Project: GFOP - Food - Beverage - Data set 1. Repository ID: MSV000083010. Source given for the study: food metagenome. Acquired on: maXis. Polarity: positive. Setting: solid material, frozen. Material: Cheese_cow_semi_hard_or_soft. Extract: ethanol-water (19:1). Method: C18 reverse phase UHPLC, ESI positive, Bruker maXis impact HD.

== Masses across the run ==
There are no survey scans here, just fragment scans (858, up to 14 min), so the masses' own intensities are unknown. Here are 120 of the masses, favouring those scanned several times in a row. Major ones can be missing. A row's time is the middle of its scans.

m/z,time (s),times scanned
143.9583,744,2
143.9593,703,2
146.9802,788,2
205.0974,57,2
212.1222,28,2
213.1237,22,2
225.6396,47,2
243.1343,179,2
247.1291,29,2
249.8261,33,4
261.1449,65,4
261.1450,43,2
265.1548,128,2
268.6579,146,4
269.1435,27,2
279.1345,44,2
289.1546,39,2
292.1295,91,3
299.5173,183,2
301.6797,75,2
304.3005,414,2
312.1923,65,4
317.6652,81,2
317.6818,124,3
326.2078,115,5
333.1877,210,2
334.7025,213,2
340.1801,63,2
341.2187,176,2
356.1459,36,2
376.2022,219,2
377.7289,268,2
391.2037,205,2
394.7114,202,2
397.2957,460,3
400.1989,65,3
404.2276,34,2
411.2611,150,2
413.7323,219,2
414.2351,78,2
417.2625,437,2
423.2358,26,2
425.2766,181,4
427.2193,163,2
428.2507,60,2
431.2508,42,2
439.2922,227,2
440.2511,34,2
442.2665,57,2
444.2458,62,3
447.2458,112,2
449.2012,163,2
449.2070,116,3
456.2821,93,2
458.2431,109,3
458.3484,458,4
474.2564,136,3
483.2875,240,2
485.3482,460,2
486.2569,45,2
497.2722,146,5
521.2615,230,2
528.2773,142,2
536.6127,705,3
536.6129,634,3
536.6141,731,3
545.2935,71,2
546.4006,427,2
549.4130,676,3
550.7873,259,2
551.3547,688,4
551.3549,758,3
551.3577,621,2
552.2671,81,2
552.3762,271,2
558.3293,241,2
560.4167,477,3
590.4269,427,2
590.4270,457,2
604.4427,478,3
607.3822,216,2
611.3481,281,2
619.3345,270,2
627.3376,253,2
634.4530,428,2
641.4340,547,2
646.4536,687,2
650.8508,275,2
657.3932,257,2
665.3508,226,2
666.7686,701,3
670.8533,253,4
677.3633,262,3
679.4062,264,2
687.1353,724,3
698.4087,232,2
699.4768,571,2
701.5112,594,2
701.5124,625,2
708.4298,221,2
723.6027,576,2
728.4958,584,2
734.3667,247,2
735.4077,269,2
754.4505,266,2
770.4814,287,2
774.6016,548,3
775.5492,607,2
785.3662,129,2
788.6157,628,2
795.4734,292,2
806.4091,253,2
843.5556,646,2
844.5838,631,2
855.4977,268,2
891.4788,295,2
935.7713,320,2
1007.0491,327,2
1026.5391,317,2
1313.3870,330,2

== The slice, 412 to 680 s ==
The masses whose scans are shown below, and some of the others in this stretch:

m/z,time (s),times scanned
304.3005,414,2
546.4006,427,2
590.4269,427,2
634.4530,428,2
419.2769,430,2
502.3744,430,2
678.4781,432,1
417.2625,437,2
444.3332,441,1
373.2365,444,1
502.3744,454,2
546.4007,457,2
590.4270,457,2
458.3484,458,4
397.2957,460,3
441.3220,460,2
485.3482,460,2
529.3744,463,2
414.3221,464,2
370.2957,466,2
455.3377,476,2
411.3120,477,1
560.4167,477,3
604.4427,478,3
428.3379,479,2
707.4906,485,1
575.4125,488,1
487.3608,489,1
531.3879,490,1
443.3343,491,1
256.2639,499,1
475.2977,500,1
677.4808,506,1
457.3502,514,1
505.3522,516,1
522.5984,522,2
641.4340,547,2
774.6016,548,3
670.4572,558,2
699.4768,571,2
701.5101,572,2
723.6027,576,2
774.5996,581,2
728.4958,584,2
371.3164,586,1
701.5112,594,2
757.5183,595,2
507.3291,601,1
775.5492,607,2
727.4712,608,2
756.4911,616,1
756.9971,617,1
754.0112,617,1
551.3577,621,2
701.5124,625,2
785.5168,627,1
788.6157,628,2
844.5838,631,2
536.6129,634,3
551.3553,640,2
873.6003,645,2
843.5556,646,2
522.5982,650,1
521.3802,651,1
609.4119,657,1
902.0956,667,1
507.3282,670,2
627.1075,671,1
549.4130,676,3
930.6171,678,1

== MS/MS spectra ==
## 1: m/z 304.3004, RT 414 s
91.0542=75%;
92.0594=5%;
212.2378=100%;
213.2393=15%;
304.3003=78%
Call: Benzododecinium, CCCCCCCCCCCC[N+](C)(C)Cc1ccccc1 or a close isomer (C21H38N, [M]+). Class: Benzene and substituted derivatives.
Fragment ions: m/z 304.3003 C21H38N+ precursor; m/z 212.2378 C14H30N+; m/z 91.0542 C7H7+

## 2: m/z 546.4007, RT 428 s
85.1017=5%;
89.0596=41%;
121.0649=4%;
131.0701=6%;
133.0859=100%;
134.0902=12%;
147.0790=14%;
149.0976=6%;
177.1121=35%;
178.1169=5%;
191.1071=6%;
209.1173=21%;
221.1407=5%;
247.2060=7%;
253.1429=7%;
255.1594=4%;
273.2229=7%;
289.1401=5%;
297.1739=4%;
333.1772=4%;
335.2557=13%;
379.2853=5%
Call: Likely formula C29H52O8 ([M+NH4]+, ion C29H56NO8+). Class: Benzene and substituted derivatives.
Possible structures for C29H52O8 [M+NH4]+ (probability): 0.31 CCCCCCC(C)(C)c1ccc(OCCOCCOCCOCCOCCOCCOCCO)cc1; 0.23 CCCCCCCCCc1ccc(OCCOCCOCCOCCOCCOCCOCCO)cc1; 0.46 other
Fragment ions: m/z 253.1429 C14H21O4+; m/z 247.2060 C17H27O+; m/z 209.1173 C12H17O3+; m/z 191.1071 C12H15O2+; m/z 131.0701 C6H11O3+; m/z 121.0649 C8H9O+; m/z 85.1017 C6H13+

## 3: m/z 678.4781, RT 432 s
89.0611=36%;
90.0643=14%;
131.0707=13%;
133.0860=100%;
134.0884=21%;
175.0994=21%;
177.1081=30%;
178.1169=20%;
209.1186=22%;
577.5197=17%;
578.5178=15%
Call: Low-mass fragments fit 133.0860 C6H13O3+, 131.0707 C6H11O3+. No formula scored well. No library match.

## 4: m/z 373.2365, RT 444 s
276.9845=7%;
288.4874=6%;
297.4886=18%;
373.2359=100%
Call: Ion formula probably C21H34NaO4+. A better scan would help confirm this.

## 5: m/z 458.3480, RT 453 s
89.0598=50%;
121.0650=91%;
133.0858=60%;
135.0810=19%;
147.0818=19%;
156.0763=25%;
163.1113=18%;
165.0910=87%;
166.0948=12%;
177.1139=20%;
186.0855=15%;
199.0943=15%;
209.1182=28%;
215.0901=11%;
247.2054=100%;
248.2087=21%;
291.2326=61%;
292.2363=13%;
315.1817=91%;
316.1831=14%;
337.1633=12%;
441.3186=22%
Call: Ion formula C25H48NO6+; adduct and structure open. Class: Benzene and substituted derivatives.
Fragment ions: m/z 247.2054 C17H27O+; m/z 209.1182 C12H17O3+; m/z 165.0910 C10H13O2+; m/z 163.1113 C11H15O+; m/z 135.0810 C9H11O+; m/z 121.0650 C8H9O+

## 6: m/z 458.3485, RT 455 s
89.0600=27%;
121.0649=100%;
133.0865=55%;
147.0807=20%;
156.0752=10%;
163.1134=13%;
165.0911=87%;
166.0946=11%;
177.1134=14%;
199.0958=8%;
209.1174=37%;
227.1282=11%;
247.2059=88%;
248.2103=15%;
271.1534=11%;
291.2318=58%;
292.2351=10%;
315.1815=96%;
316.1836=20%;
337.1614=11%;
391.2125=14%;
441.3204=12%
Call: Likely formula C25H44O6 ([M+NH4]+, ion C25H48NO6+). Class: Benzene and substituted derivatives.
Possible structures for C25H44O6 [M+NH4]+ (probability): 0.43 CCCCCCC(C)(C)c1ccc(OCCOCCOCCOCCOCCO)cc1; 0.11 CCCCCCCCCc1ccc(OCCOCCOCCOCCOCCO)cc1; 0.04 CCCCCC(C)(CC)c1ccc(OCCOCCOCCOCCOCCO)cc1; 0.04 CCC(C)CCC(CC)c1ccc(OCCOCCOCCOCCOCCO)cc1; 0.38 other
Fragment ions: m/z 441.3204 C25H45O6+; m/z 271.1534 C14H23O5+; m/z 247.2059 C17H27O+; m/z 227.1282 C12H19O4+; m/z 209.1174 C12H17O3+; m/z 199.0958 C10H15O4+; m/z 165.0911 C10H13O2+; m/z 147.0807 C10H11O+; m/z 121.0649 C8H9O+

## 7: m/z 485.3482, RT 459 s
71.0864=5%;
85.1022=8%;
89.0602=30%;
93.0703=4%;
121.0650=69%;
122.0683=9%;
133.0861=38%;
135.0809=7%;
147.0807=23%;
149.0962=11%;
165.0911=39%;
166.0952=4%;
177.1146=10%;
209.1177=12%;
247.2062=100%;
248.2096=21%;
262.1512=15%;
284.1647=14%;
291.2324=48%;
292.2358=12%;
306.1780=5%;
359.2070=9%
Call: Likely formula C27H48O7 ([M+H]+, ion C27H49O7+). Class: Phenol ethers.
Possible structures for C27H48O7 [M+H]+ (probability): 0.44 CCCCCCCCCc1ccc(OCCOCCOCCOCCOCCOCCO)cc1; 0.11 CCCCCCC(C)(C)c1ccc(OCCOCCOCCOCCOCCOCCO)cc1; 0.09 CCCCCCCCCc1ccccc1OCCOCCOCCOCCOCCOCCO; 0.05 CCC(C)CCC(CC)c1ccc(OCCOCCOCCOCCOCCOCCO)cc1; 0.31 other
Fragment ions: m/z 359.2070 C18H31O7+; m/z 291.2324 C19H31O2+; m/z 247.2062 C17H27O+; m/z 209.1177 C12H17O3+; m/z 165.0911 C10H13O2+; m/z 149.0962 C10H13O+; m/z 147.0807 C10H11O+; m/z 135.0809 C9H11O+; m/z 121.0650 C8H9O+; m/z 93.0703 C7H9+; m/z 71.0864 C5H11+

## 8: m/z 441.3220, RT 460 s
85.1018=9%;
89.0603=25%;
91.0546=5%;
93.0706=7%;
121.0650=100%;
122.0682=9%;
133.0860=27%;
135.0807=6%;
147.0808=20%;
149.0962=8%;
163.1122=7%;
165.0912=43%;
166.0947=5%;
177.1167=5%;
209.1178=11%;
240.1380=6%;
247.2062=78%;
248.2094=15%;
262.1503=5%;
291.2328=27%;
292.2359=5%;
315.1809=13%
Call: Appears at about the same time as scan 6, and together they fit one molecule, C25H44O6, as [M+NH4]+ there and [M+H]+ here. Tentatively CCCCCCCCCc1ccc(OCCOCCOCCOCCOCCO)cc1 or a related isomer (C25H44O6, [M+H]+).
Possible structures for C25H44O6 [M+H]+ (probability): 0.21 CCCCCCCCCc1ccc(OCCOCCOCCOCCOCCO)cc1; 0.09 CCCCCCC(C)(C)c1ccc(OCCOCCOCCOCCOCCO)cc1; 0.04 CCC(C)CCC(CC)c1ccc(OCCOCCOCCOCCOCCO)cc1; 0.66 other
Fragment ions: m/z 315.1809 C16H27O6+; m/z 291.2328 C19H31O2+; m/z 247.2062 C17H27O+; m/z 209.1178 C12H17O3+; m/z 165.0912 C10H13O2+; m/z 163.1122 C11H15O+; m/z 149.0962 C10H13O+; m/z 147.0808 C10H11O+; m/z 135.0807 C9H11O+; m/z 121.0650 C8H9O+; m/z 93.0706 C7H9+; m/z 91.0546 C7H7+; m/z 85.1018 C6H13+

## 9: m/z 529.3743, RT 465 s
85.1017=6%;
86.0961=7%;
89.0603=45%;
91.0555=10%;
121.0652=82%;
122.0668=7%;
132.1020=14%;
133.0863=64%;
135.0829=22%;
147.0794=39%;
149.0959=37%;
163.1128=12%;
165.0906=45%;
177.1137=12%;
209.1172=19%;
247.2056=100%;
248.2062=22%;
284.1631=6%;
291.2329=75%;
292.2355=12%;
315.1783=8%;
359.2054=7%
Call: Likely formula C29H52O8 ([M+H]+, ion C29H53O8+).
Possible structures for C29H52O8 [M+H]+ (probability): 0.38 CCCCCCCCCc1ccc(OCCOCCOCCOCCOCCOCCOCCO)cc1; 0.07 CCCCCCC(C)(C)c1ccc(OCCOCCOCCOCCOCCOCCOCCO)cc1; 0.05 CCCCCCCCCc1ccccc1OCCOCCOCCOCCOCCOCCOCCO; 0.50 other
Fragment ions: m/z 359.2054 C18H31O7+; m/z 247.2056 C17H27O+; m/z 209.1172 C12H17O3+; m/z 165.0906 C10H13O2+; m/z 149.0959 C10H13O+; m/z 121.0652 C8H9O+; m/z 85.1017 C6H13+

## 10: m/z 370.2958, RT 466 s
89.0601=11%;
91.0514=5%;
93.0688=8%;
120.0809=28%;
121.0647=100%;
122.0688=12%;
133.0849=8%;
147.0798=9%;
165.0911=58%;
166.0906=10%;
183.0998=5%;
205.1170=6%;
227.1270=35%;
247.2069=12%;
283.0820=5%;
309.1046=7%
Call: Ion formula C21H40NO4+; adduct and structure open. Class: Phenol ethers.
Fragment ions: m/z 227.1270 C12H19O4+; m/z 165.0911 C10H13O2+; m/z 147.0798 C10H11O+; m/z 121.0647 C8H9O+

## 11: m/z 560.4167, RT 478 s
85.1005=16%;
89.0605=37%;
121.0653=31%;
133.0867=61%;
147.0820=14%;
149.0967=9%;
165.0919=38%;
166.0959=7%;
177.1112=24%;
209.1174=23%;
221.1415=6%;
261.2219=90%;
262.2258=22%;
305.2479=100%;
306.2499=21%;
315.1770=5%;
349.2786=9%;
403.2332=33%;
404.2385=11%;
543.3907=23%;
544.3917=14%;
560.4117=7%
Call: Likely formula C30H54O8 ([M+NH4]+, ion C30H58NO8+).
Possible structures for C30H54O8 [M+NH4]+ (probability): 0.12 CCCCCCCCCCc1ccc(OCCOCCOCCOCCOCCOCCOCCO)cc1 (in silico); 0.88 other
Fragment ions: m/z 560.4117 C30H58NO8+ precursor; m/z 543.3907 C30H55O8+; m/z 403.2332 C20H35O8+; m/z 305.2479 C20H33O2+; m/z 261.2219 C18H29O+; m/z 209.1174 C12H17O3+; m/z 165.0919 C10H13O2+; m/z 149.0967 C10H13O+; m/z 121.0653 C8H9O+; m/z 85.1005 C6H13+

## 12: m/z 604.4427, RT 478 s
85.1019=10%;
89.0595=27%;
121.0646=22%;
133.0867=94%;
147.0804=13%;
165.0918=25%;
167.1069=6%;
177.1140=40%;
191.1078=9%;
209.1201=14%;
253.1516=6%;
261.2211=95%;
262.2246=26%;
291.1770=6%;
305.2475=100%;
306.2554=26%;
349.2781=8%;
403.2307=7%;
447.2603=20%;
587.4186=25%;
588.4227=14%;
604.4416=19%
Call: Ion formula C32H62NO9+; adduct and structure open.
Fragment ions: m/z 604.4416 C32H62NO9+ precursor; m/z 447.2603 C22H39O9+; m/z 306.2554 C20H34O2+•; m/z 305.2475 C20H33O2+; m/z 261.2211 C18H29O+; m/z 209.1201 C15H15N+•; m/z 167.1069 C10H15O2+; m/z 165.0918 C10H13O2+; m/z 147.0804 C10H11O+; m/z 121.0646 C8H9O+; m/z 85.1019 C6H13+

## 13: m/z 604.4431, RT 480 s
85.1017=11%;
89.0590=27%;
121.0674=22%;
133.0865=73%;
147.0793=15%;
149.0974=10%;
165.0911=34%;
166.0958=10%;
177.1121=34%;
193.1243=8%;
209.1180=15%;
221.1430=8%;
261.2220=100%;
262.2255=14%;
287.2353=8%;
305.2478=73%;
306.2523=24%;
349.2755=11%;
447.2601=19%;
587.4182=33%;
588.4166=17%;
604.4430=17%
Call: Likely formula C32H58O9 ([M+NH4]+, ion C32H62NO9+).
Possible structures for C32H58O9 [M+NH4]+ (probability): 0.07 CCCCCCCCCCc1ccc(OCCOCCOCCOCCOCCOCCOCCOCCO)cc1 (in silico); 0.04 CCCCCCCC(C)(C)c1ccc(OCCOCCOCCOCCOCCOCCOCCOCCO)cc1 (in silico); 0.89 other
Fragment ions: m/z 604.4430 C32H62NO9+ precursor; m/z 447.2601 C22H39O9+; m/z 305.2478 C20H33O2+; m/z 261.2220 C18H29O+; m/z 209.1180 C12H17O3+; m/z 165.0911 C10H13O2+; m/z 85.1017 C6H13+

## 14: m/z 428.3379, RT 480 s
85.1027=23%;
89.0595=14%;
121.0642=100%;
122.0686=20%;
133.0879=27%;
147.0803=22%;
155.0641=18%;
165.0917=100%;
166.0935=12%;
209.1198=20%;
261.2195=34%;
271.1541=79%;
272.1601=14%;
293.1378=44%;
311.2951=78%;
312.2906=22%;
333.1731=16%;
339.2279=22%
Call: Ion formula C24H46NO5+; adduct and structure open. This ion alone may not settle the call.
Fragment ions: m/z 312.2906 C19H38NO2+; m/z 311.2951 C20H39O2+; m/z 271.1541 C14H23O5+; m/z 165.0917 C10H13O2+; m/z 147.0803 C10H11O+; m/z 121.0642 C8H9O+

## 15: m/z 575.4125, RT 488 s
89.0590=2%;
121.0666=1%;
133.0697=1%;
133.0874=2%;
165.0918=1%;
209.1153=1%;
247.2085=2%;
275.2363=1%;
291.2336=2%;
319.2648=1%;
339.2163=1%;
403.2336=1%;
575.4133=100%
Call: Ion formula probably C29H60NaO9+. This ion alone may not settle the call.

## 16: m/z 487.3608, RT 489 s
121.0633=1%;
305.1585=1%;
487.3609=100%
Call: Likely formula C25H52O7 ([M+Na]+, ion C25H52NaO7+). This ion alone may not settle the call.

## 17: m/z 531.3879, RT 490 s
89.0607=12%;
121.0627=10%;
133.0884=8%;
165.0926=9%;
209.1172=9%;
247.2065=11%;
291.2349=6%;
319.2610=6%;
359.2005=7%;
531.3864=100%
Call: Ion formula C27H56NaO8+; adduct and structure open. This ion alone may not settle the call.

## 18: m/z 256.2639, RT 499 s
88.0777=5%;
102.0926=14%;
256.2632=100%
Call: Ion formula C16H34NO+; adduct and structure open. A better scan would help confirm this.

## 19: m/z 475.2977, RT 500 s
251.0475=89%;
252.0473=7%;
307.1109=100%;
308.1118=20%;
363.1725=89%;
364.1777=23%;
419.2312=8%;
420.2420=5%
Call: Likely formula C28H43O4P ([M+H]+, ion C28H44O4P+). Class: Organic phosphoric acids and derivatives.
Fragment ions: m/z 363.1725 C20H28O4P+; m/z 251.0475 C12H12O4P+

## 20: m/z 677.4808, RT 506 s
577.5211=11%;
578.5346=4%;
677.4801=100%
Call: Ion formula probably C34H70NaO11+. This ion alone may not settle the call.

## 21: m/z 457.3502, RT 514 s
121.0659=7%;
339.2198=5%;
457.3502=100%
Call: Ion formula C24H50NaO6+; adduct and structure open. This ion alone may not settle the call.

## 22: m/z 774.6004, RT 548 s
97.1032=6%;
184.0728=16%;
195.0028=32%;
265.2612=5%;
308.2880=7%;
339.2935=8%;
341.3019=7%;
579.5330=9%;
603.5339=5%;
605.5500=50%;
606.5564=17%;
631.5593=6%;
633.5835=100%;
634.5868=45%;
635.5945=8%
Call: Ion formula C43H85NO8P+; adduct and structure open. Class: Glycerophospholipids.
Fragment ions: m/z 633.5835 C41H77O4+; m/z 605.5500 C39H73O4+; m/z 603.5339 C39H71O4+; m/z 579.5330 C37H71O4+; m/z 184.0728 C5H15NO4P+

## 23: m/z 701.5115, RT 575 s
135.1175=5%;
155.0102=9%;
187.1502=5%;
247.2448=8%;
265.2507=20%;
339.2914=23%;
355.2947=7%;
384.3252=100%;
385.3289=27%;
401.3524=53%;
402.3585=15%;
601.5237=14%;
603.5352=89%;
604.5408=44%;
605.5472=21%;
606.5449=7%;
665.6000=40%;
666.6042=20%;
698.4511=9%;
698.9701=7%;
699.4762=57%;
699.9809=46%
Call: Ion formula C39H74O8P+; adduct and structure open.

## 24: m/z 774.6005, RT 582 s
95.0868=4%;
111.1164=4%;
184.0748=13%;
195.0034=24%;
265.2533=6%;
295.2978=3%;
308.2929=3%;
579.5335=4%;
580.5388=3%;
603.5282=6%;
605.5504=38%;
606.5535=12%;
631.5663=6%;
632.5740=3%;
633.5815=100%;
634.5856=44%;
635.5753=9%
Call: Ion formula C43H85NO8P+; adduct and structure open.
Fragment ions: m/z 635.5753 C37H80O5P+; m/z 633.5815 C41H77O4+; m/z 631.5663 C41H75O4+; m/z 605.5504 C39H73O4+; m/z 265.2533 C18H33O+; m/z 184.0748 C12H10NO+

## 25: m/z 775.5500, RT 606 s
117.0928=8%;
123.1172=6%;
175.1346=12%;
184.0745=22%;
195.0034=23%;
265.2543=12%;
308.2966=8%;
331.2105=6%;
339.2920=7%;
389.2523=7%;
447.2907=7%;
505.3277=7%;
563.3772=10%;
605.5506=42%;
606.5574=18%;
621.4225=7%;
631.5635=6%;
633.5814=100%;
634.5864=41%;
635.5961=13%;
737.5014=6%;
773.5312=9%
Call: Likely formula C42H79O10P ([M+H]+, ion C42H80O10P+). Class: Glycerophospholipids. A better scan would help confirm this.
Fragment ions: m/z 635.5961 C41H79O4+; m/z 633.5814 C41H77O4+; m/z 605.5506 C39H73O4+; m/z 505.3277 C26H50O7P+; m/z 389.2523 C20H37O7+; m/z 331.2105 C17H31O6+; m/z 123.1172 C9H15+

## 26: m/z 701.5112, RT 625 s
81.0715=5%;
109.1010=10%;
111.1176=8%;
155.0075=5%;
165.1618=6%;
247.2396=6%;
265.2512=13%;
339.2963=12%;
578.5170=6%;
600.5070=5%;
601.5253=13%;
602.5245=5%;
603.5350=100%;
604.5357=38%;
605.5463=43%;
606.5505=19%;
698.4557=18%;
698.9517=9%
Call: Ion formula C39H74O8P+; adduct and structure open. A better scan would help confirm this.

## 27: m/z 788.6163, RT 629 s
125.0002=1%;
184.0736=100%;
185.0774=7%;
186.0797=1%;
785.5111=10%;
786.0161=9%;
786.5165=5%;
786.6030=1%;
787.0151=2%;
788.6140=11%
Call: Lipid: PC 36:1 (C44H86NO8P, [M+H]+). Only the total of carbons and double bonds is known.
Fragment ions: m/z 788.6140 C44H87NO8P+ precursor; m/z 184.0736 C5H15NO4P+

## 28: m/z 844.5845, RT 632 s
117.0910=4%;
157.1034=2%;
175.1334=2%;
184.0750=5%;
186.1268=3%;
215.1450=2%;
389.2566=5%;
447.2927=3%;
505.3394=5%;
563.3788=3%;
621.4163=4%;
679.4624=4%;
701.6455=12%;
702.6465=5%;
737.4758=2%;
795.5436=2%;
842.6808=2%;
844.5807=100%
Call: Ion formula probably C49H83NO8P+. A better scan would help confirm this.

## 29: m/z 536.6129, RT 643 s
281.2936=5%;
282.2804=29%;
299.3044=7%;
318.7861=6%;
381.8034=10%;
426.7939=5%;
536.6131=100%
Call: Likely inorganic or metal-containing ion. A better scan would help confirm this.

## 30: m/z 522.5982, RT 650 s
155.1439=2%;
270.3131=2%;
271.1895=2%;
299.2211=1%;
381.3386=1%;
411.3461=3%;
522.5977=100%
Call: Ion formula C36H76N+; adduct and structure open. A better scan would help confirm this.

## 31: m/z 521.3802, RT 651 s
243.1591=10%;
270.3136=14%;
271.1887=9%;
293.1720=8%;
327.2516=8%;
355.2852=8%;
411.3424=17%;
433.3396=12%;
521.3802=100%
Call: Ion formula probably C29H54NaO6+. Class: Glycerolipids. A better scan would help confirm this.
Fragment ions: m/z 521.3802 C29H54NaO6+ precursor; m/z 355.2852 C21H39O4+; m/z 327.2516 C17H36NaO4+; m/z 293.1720 C15H26NaO4+; m/z 271.1887 C13H28NaO4+; m/z 243.1591 C13H23O4+

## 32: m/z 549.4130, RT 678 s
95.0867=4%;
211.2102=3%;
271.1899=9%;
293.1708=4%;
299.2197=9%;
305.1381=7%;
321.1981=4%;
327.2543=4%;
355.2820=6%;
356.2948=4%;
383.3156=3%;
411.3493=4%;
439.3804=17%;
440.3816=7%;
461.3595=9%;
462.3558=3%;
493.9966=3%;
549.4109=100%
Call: Ion formula C31H58NaO6+; adduct and structure open. A better scan would help confirm this.

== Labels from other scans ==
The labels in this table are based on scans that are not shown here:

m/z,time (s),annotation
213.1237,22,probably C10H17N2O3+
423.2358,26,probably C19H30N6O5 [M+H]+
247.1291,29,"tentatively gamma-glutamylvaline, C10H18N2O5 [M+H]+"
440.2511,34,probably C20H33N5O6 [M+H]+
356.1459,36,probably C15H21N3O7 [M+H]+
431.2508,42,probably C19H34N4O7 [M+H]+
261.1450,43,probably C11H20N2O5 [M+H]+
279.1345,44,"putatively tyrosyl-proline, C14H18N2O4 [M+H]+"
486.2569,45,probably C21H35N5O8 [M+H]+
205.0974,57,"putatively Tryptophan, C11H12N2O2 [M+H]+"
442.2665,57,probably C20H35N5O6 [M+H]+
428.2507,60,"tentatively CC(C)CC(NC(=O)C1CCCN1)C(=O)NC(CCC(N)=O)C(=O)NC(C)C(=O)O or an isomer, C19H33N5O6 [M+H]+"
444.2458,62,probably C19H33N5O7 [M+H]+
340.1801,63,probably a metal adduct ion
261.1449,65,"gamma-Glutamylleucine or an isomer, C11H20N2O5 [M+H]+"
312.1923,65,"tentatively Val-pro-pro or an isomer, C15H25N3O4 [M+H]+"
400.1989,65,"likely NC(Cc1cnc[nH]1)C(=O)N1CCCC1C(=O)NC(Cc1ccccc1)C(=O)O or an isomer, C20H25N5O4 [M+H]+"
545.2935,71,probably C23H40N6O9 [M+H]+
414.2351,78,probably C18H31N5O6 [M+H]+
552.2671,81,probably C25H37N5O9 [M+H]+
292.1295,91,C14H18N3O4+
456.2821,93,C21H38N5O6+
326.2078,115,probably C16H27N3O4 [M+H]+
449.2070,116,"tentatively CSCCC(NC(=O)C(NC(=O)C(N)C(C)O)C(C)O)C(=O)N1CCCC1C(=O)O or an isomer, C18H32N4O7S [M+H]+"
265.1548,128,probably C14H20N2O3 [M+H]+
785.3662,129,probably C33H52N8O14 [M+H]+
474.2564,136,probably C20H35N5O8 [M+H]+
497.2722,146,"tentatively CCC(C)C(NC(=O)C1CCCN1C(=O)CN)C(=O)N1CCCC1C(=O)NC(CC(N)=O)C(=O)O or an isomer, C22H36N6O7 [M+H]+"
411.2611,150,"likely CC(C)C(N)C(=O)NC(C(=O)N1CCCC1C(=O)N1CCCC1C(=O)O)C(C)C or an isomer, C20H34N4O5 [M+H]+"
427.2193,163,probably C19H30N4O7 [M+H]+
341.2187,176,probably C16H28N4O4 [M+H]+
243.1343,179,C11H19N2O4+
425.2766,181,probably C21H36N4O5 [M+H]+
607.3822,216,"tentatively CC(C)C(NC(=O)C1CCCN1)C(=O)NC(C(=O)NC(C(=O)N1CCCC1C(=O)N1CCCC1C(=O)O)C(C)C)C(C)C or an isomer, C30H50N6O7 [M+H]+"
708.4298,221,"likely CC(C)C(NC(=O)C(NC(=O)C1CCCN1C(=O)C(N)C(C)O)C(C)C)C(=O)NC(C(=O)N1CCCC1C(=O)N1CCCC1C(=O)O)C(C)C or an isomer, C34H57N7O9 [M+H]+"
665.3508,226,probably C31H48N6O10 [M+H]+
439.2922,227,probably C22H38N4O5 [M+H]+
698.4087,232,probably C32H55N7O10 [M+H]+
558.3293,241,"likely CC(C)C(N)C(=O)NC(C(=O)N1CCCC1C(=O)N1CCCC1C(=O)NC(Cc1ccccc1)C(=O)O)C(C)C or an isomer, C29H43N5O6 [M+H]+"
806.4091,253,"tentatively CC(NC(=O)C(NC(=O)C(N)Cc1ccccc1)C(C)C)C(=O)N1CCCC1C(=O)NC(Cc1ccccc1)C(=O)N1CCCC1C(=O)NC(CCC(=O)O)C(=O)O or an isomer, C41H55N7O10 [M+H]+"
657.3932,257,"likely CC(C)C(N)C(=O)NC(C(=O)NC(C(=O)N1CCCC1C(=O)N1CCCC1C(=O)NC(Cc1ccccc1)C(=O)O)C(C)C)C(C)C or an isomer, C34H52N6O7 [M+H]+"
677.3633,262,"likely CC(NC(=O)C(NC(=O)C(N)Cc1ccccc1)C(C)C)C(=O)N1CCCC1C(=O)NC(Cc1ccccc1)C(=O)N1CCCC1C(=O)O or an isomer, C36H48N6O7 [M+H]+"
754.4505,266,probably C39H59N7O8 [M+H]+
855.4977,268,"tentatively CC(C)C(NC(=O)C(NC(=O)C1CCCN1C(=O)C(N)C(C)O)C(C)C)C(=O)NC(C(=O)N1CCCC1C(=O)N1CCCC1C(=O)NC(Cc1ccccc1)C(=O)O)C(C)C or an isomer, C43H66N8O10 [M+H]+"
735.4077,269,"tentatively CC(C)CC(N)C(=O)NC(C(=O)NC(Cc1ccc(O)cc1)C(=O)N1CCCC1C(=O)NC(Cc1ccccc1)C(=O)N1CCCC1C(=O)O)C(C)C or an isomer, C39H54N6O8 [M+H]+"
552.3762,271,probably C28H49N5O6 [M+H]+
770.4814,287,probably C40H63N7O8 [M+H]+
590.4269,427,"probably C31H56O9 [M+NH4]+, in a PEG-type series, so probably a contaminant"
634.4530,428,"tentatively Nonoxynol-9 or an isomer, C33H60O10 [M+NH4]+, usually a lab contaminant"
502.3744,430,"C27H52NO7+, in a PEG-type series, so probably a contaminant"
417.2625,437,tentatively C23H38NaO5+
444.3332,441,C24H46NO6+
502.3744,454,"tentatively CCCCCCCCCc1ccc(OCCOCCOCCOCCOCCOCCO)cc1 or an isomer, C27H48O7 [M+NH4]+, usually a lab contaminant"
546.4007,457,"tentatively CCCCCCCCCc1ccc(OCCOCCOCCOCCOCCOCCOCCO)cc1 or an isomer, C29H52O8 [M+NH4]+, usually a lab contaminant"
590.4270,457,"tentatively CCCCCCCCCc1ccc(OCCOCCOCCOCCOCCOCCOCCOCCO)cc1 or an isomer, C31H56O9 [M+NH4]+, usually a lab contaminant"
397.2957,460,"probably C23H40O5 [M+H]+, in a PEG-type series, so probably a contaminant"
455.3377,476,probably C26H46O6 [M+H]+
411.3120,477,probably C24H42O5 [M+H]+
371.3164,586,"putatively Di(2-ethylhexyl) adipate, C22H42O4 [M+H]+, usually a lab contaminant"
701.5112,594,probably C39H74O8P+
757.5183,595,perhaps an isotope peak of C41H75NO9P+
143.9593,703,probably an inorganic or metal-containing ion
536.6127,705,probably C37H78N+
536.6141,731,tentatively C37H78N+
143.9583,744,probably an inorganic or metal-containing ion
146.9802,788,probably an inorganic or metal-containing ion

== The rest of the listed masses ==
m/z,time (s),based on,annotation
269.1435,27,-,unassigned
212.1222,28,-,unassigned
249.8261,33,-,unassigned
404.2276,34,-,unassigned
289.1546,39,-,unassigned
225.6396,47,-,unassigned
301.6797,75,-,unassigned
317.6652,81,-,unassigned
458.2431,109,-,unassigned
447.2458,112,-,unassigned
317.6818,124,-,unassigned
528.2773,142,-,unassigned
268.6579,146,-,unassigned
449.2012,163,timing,probably [M+Na]+ of the molecule that gives 427.2193 (C19H30N4O7)
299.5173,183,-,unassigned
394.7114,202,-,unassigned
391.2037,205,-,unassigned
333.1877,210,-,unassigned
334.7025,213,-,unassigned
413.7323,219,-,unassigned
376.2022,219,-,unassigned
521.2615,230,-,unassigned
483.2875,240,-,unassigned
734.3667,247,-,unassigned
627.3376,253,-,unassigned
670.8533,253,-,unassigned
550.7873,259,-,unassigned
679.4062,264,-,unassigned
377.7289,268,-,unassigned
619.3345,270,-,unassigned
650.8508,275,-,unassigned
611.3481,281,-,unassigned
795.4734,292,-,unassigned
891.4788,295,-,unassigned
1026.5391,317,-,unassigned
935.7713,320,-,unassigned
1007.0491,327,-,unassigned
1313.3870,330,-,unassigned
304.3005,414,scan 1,"Benzododecinium or an isomer, C21H38N [M]+, usually a lab contaminant"
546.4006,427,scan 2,"probably C29H52O8 [M+NH4]+, in a PEG-type series, so probably a contaminant"
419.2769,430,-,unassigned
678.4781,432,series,"likely an ethoxylated polymer, one of a series with steps of C2H4O"
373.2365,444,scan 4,tentatively C21H34NaO4+
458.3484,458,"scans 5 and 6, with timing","probably [M+NH4]+ of the molecule that gives 441.3220 (tentatively CCCCCCCCCc1ccc(OCCOCCOCCOCCOCCO)cc1 or an isomer), usually a lab contaminant"
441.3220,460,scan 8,"tentatively CCCCCCCCCc1ccc(OCCOCCOCCOCCOCCO)cc1 or an isomer, C25H44O6 [M+H]+, usually a lab contaminant"
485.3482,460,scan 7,"probably C27H48O7 [M+H]+, in a PEG-type series, so probably a contaminant"
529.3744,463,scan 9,"probably C29H52O8 [M+H]+, in a PEG-type series, so probably a contaminant"
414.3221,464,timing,"probably [M+NH4]+ of the molecule that gives 397.2957 (C23H40O5), in a PEG-type series, so probably a contaminant"
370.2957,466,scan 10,"C21H40NO4+, in a PEG-type series, so probably a contaminant"
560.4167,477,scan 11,probably C30H54O8 [M+NH4]+
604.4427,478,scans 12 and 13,probably C32H58O9 [M+NH4]+
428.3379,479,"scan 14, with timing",probably [M+NH4]+ of the molecule that gives 411.3120 (C24H42O5)
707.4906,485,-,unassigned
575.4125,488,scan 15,"tentatively C29H60NaO9+, in a PEG-type series, so probably a contaminant"
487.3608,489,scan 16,"probably C25H52O7 [M+Na]+, in a PEG-type series, so probably a contaminant"
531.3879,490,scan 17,"probably C27H56NaO8+, in a PEG-type series, so probably a contaminant"
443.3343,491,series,"likely an ethoxylated polymer, one of a series with steps of C2H4O"
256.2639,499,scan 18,probably C16H34NO+
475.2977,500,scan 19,probably C28H43O4P [M+H]+
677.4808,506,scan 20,tentatively C34H70NaO11+
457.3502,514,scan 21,probably C24H50NaO6+
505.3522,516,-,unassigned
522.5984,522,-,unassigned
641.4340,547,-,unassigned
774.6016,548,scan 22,C43H85NO8P+
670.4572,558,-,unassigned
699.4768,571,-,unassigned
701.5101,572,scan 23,probably C39H74O8P+
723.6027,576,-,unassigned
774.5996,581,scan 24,C43H85NO8P+
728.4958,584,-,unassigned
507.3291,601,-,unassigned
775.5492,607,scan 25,probably C42H79O10P [M+H]+
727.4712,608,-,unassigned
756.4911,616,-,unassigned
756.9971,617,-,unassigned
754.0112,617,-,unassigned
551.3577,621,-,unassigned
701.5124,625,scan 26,probably C39H74O8P+
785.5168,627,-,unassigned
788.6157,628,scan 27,"PC 36:1, C44H86NO8P [M+H]+"
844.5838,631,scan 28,tentatively C49H83NO8P+
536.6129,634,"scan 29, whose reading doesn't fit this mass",unassigned
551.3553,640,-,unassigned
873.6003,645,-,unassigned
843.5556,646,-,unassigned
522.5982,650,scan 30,probably C36H76N+
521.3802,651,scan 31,tentatively C29H54NaO6+
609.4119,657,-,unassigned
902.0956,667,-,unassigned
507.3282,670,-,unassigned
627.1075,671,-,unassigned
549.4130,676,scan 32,probably C31H58NaO6+
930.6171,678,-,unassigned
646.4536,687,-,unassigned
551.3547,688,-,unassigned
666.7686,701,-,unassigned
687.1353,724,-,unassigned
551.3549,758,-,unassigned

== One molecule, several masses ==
- At 163 s, 2 masses probably come from one molecule, C19H30N4O7: 427.2193 [M+H]+ and 449.2012 [M+Na]+.
- At 460 s, 2 masses probably come from one molecule, C23H40O5, in a PEG-type series, so probably a contaminant: 397.2957 [M+H]+ and 414.3221 [M+NH4]+.
- At 460 s, 2 masses probably come from one molecule, tentatively CCCCCCCCCc1ccc(OCCOCCOCCOCCOCCO)cc1 or an isomer (C25H44O6), usually a lab contaminant: 441.3220 [M+H]+ and 458.3484 [M+NH4]+.
- At 477 s, 2 masses probably come from one molecule, C24H42O5: 411.3120 [M+H]+ and 428.3379 [M+NH4]+.